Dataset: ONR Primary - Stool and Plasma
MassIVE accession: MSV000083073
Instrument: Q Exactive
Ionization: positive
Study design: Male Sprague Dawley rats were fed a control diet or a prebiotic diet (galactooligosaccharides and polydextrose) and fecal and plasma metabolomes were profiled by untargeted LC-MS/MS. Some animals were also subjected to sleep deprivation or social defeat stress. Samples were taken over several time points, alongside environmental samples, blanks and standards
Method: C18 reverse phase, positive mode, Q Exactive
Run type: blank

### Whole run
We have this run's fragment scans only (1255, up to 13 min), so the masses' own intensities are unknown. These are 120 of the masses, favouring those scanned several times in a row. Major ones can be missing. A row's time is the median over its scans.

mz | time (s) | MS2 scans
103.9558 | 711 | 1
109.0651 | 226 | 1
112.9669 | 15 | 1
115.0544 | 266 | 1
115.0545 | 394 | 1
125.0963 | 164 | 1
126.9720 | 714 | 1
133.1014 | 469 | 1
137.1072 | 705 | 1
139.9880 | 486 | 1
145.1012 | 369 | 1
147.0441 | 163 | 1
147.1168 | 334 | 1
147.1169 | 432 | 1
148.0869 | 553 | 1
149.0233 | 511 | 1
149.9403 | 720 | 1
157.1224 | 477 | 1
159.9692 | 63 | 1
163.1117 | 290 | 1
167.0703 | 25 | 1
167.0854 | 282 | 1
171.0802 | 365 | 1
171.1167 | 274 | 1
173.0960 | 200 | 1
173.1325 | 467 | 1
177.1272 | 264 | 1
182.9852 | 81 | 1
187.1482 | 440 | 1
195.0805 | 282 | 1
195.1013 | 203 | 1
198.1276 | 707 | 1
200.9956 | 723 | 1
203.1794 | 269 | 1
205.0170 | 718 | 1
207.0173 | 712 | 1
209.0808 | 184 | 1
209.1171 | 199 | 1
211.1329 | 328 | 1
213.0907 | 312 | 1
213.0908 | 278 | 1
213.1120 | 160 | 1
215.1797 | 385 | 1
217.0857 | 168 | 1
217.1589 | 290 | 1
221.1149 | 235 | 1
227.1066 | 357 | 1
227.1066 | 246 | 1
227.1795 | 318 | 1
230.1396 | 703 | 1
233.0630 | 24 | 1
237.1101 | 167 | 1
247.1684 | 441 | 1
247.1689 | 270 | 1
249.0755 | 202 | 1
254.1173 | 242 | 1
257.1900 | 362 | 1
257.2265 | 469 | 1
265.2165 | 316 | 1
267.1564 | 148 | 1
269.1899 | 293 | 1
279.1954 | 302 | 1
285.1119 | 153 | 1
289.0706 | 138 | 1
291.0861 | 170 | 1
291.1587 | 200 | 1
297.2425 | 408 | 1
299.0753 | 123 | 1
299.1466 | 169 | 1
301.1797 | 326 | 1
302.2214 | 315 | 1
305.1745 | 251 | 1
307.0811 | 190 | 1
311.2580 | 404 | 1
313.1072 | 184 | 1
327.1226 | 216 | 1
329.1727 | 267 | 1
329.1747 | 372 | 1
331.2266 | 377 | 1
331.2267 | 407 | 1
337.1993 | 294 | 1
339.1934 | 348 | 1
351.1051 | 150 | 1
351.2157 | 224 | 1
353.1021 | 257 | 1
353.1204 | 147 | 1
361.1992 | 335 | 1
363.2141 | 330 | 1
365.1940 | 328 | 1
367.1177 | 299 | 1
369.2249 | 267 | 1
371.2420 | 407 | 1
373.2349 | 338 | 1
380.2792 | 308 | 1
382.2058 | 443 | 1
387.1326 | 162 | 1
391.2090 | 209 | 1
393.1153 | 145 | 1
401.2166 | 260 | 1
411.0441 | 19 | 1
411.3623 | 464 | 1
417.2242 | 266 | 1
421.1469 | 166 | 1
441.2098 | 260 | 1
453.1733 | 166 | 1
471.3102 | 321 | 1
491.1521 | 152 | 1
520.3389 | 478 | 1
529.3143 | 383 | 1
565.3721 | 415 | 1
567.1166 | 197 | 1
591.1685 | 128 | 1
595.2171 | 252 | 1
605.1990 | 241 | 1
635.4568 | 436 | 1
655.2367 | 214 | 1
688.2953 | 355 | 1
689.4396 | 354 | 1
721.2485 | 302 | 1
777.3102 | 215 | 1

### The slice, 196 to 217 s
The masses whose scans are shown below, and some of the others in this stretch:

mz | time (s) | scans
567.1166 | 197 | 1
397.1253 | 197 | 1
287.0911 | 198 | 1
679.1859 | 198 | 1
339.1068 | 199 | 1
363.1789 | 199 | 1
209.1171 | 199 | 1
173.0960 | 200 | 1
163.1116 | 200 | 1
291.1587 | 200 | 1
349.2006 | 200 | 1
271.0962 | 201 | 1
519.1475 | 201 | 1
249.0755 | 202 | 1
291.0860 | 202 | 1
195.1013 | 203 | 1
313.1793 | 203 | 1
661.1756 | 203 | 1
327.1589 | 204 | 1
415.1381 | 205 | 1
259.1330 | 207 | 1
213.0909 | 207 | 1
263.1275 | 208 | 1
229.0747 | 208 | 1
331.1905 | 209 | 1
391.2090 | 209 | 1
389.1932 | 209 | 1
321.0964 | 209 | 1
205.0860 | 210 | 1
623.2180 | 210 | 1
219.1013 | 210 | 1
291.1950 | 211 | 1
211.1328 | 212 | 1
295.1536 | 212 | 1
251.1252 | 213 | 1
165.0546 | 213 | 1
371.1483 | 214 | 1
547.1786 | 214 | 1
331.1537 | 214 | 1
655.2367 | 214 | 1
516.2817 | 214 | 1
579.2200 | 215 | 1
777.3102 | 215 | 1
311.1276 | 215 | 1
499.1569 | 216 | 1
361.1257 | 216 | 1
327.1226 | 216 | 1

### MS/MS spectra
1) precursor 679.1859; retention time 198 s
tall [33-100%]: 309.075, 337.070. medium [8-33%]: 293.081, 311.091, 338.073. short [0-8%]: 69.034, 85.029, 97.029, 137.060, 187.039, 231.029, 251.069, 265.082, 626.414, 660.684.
Assigned product ions: 337.070 C19H13O6+, 311.091 C18H15O5+. Ion formula probably C31H35O17+. Confidence 0.65.

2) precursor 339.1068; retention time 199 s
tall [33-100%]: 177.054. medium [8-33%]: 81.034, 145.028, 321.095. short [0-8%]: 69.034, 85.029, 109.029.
Neutral losses: C6H10O5 to 177.054. Assigned product ions: 177.054 C10H9O3+, 145.028 C9H5O2+, 81.034 C5H5O+. Tentatively HY-N2723, COc1cc(C=CC(=O)OCC2OC(O)C(O)C(O)C2O)ccc1O or a related isomer (C16H20O9, [M+H-H2O]+). Confidence 0.51.
Possible structures for C16H20O9 [M+H-H2O]+ (probability):
- HY-N2723, COc1cc(C=CC(=O)OCC2OC(O)C(O)C(O)C2O)ccc1O, p=0.16
- Feruloyl Hexoside, COc1cc(C=CC(=O)OC2OC(CO)C(O)C(O)C2O)ccc1O, p=0.14
- none of these, p=0.70

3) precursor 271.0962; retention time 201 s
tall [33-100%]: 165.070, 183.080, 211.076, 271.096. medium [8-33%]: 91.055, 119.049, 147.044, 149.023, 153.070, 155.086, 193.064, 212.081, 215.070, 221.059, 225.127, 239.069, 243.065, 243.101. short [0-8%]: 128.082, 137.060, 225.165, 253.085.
Fragments: 211.076 C14H11O2+, 183.080 C13H11O+, 165.070 C13H9+. Likely formula C16H14O4 ([M+H]+, ion C16H15O4+). Confidence 0.75.
Possible structures for C16H14O4 [M+H]+ (probability):
- COc1cc(C=Cc2ccc(O)c(C=O)c2)ccc1O, p=0.34
- COc1cc(C=Cc2ccc(O)cc2)cc(C=O)c1O (in silico), p=0.03
- none of these, p=0.63

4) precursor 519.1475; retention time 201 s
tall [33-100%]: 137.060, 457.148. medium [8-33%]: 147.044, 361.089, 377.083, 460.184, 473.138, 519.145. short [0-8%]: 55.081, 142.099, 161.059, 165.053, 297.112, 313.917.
Fragments: 457.148 C22H26NaO9+, 137.060 C8H9O2+. Ion formula probably C23H28NaO12+. Confidence 0.84.

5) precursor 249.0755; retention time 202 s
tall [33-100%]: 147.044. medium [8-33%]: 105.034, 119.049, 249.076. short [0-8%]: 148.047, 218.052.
Fragments: 147.044 C9H7O2+, 119.049 C8H7O+, 105.034 C7H5O+. The ion is C13H13O5+. Confidence 0.98.

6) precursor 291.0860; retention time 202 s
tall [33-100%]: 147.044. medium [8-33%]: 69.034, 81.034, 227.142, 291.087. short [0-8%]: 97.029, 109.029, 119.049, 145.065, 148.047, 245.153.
Assigned ions: 147.044 C9H7O2+, 81.034 C5H5O+, 69.034 C4H5O+. The ion is C15H15O6+. Confidence 0.99.

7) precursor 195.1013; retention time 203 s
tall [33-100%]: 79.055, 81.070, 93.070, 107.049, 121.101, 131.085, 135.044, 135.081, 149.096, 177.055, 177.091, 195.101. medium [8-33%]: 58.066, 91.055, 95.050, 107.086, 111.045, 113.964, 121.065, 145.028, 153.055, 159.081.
Fragments: 177.091 C11H13O2+, 149.096 C10H13O+, 135.044 C8H7O2+, 131.085 C10H11+. The ion is C11H15O3+. Confidence 1.00.

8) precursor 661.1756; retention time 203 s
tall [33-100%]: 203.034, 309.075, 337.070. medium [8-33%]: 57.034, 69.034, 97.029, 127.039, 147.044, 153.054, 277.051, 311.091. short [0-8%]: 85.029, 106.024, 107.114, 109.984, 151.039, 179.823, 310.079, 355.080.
Neutral losses: C12H20O10 to 337.070. Assigned ions: 337.070 C19H13O6+, 311.091 C18H15O5+, 309.075 C18H13O5+, 203.034 C11H7O4+. Ion formula probably C31H33O16+. Confidence 0.74.

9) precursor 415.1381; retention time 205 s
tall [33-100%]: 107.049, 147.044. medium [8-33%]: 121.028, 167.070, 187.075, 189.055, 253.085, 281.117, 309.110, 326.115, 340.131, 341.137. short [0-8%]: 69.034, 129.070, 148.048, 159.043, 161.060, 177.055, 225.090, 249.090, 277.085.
Ion formula probably C22H23O8+. A better scan would help confirm this. Confidence 0.79.
Possible structures (probability):
- COc1cc(C=C(C=O)C(C=O)=Cc2cc(OC)c(O)c(OC)c2)cc(OC)c1O as [M+H]+, p=0.14
- C=C(C(=O)c1cc(OC)c(O)c(OC)c1)C(CO)C(=O)c1cc(OC)c(O)c(OC)c1 as [M+H-H2O]+, p=0.05
- COc1cc(C2OC(=O)C3C(c4cc(OC)c(O)c(OC)c4)OCC23)cc(OC)c1O as [M+H-H2O]+ (in silico), p=0.03
- none of these, p=0.78

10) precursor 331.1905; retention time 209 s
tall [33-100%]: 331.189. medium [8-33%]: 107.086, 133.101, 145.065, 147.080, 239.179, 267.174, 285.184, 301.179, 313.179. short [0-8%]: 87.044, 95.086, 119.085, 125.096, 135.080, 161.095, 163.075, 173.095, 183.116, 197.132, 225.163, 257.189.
Neutral losses: CH2O to 301.179, CH2O2 to 285.184, CH2O2 + H2O to 267.174. Small ions: 119.085 C9H11+, 107.086 C8H11+, 95.086 C7H11+, 87.044 C4H7O2+. Formula: undetermined. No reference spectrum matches.

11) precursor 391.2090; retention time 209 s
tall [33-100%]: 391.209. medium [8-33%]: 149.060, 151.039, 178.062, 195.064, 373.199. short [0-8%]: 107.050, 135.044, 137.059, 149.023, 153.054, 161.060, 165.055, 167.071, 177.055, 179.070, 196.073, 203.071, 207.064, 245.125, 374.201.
Neutral losses: H2O to 373.199. Assigned product ions: 373.199 C20H30NaO5+, 177.055 C10H9O3+, 161.060 C10H9O2+, 151.039 C8H7O3+, 149.060 C9H9O2+, 149.023 C8H5O3+. Ion formula probably C20H32NaO6+. Confidence 0.64.

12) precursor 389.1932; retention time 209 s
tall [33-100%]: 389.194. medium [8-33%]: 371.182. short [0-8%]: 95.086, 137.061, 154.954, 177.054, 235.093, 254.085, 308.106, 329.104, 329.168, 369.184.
Neutral losses: H2O to 371.182. The ion is C20H30NaO6+.

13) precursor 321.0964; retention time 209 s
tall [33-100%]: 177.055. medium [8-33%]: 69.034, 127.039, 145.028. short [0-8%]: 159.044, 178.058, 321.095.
Fragments: 177.055 C10H9O3+, 145.028 C9H5O2+. The ion is C16H17O7+. Confidence 0.94.

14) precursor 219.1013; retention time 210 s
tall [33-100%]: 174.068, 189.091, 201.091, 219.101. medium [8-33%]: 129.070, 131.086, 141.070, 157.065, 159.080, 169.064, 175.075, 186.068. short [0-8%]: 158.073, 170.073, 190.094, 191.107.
Peaks explained: 201.091 C13H13O2+, 189.091 C12H13O2+. The ion is C13H15O3+. Confidence 1.00.

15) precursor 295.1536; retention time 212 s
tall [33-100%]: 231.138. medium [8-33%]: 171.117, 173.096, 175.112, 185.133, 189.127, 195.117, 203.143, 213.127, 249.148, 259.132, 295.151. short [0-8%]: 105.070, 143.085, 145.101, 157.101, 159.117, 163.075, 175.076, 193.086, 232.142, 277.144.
Peaks explained: 231.138 C15H19O2+, 213.127 C15H17O+, 203.143 C14H19O+. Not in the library, but it fragments like 5,8-Dihydroxy-3,5,8-trimethyl-4a,5,6,7,7a,8,9,9a-octahydroazuleno[6,5-b]furan-2(4H)-one (CC1=C2CC3C(CCC3(C)O)C(C)(O)CC2OC1=O) offset by +27.9949 = +CO. So [M+H]+ of C16H22O5. Treat the relationship as a lead only.

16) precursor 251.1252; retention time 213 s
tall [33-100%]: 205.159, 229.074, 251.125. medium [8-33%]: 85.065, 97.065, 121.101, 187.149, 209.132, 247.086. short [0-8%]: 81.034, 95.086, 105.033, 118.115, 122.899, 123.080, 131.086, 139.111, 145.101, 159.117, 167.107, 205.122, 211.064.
Ion formula probably C12H20NaO4+. This spectrum alone may not be enough to confirm it.

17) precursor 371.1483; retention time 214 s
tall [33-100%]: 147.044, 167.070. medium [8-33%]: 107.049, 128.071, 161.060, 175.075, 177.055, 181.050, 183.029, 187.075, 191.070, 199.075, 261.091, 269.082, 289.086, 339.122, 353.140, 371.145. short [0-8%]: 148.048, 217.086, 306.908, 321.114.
Assigned ions: 269.082 C16H13O4+, 191.070 C11H11O3+, 175.075 C11H11O2+, 167.070 C9H11O3+, 161.060 C10H9O2+, 147.044 C9H7O2+. The ion is C21H23O6+. Confidence 0.99.

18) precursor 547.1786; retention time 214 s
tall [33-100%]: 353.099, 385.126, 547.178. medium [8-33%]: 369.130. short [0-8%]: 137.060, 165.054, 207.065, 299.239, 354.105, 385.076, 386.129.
Likely formula C25H32O12 ([M+Na]+, ion C25H32NaO12+). Confidence 0.96. Likely class: Prenol lipids.
Possible structures for C25H32O12 [M+Na]+ (probability):
- Ligstroside, CC=C1C(OC2OC(CO)C(O)C(O)C2O)OC=C(C(=O)OC)C1CC(=O)OCCc1ccc(O)cc1, p=0.50
- CC=C1C(OC2OC(CO)C(O)C(O)C2O)OC=C(C(=O)OC)C1CC(=O)Oc1ccccc1CCO, p=0.04
- none of these, p=0.46

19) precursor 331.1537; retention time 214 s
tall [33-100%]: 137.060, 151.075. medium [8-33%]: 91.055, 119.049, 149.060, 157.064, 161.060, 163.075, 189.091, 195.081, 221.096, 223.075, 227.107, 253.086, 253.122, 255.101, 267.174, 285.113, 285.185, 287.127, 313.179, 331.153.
Peaks explained: 255.101 C16H15O3+, 151.075 C9H11O2+, 137.060 C8H9O2+. The ion is C19H23O5+. Confidence 1.00.

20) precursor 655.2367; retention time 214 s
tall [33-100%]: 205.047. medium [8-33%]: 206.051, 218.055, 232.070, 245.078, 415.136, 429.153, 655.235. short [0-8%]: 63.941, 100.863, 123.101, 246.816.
Fragment formulas: 429.153 C21H26NaO8+, 205.047 C9H10NaO4+. Likely formula C32H40O13 ([M+Na]+, ion C32H40NaO13+). Confidence 0.97.
Possible structures for C32H40O13 [M+Na]+ (probability):
- COc1cc(C(O)C(CO)Oc2c(OC)cc(C(O)C(CO)Oc3c(OC)cc(C=CCO)cc3OC)cc2OC)ccc1O (in silico), p=0.08
- COc1cc(C(O)C(CO)Oc2c(OC)cc(C=CCO)cc2OC)ccc1OC(CO)C(O)c1cc(OC)c(O)c(OC)c1 (in silico), p=0.03
- none of these, p=0.89

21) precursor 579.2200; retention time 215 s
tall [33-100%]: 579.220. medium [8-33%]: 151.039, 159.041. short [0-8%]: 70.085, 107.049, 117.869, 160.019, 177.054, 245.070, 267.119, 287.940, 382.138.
Small ions: 151.039 C8H7O3+, 107.049 C7H7O+. Formula: undetermined. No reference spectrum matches.

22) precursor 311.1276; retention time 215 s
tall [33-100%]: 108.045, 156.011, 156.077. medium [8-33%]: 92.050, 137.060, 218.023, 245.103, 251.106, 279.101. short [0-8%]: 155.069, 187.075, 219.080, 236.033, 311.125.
Neutral losses: C2H4O2 to 251.106. The ion is C19H19O4+. A better scan would help confirm this.

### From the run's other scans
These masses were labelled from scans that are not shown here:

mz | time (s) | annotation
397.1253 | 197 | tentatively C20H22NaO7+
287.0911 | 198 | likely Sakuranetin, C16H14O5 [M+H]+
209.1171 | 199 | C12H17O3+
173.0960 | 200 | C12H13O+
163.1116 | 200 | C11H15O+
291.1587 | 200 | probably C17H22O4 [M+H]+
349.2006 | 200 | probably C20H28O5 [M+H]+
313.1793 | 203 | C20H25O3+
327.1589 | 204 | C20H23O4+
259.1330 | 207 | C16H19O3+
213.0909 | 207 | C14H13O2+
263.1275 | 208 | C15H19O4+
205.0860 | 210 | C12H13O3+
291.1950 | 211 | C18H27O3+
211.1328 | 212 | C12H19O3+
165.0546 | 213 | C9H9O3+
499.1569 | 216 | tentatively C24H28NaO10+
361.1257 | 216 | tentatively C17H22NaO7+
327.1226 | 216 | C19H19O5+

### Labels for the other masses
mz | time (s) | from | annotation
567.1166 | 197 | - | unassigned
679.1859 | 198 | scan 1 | tentatively C31H35O17+
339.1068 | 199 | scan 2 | tentatively HY-N2723 or an isomer, C16H20O9 [M+H-H2O]+
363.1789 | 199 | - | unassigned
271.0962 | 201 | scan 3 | probably C16H14O4 [M+H]+
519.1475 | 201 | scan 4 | tentatively C23H28NaO12+
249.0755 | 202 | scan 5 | C13H13O5+
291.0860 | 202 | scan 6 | C15H15O6+
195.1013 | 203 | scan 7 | C11H15O3+
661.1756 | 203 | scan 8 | tentatively C31H33O16+
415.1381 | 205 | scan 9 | tentatively C22H23O8+
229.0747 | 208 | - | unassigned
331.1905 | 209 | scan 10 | unassigned
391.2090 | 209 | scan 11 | tentatively C20H32NaO6+
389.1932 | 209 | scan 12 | probably C20H30NaO6+
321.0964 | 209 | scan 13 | C16H17O7+
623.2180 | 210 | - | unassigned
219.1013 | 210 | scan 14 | C13H15O3+
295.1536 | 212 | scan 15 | probably C16H22O5 [M+H]+
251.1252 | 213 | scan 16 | tentatively C12H20NaO4+
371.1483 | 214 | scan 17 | C21H23O6+
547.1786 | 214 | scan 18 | probably C25H32O12 [M+Na]+
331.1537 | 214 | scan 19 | C19H23O5+
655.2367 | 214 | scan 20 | probably C32H40O13 [M+Na]+
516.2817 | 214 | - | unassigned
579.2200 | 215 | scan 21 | unassigned
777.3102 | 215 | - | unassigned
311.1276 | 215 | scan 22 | probably C19H19O4+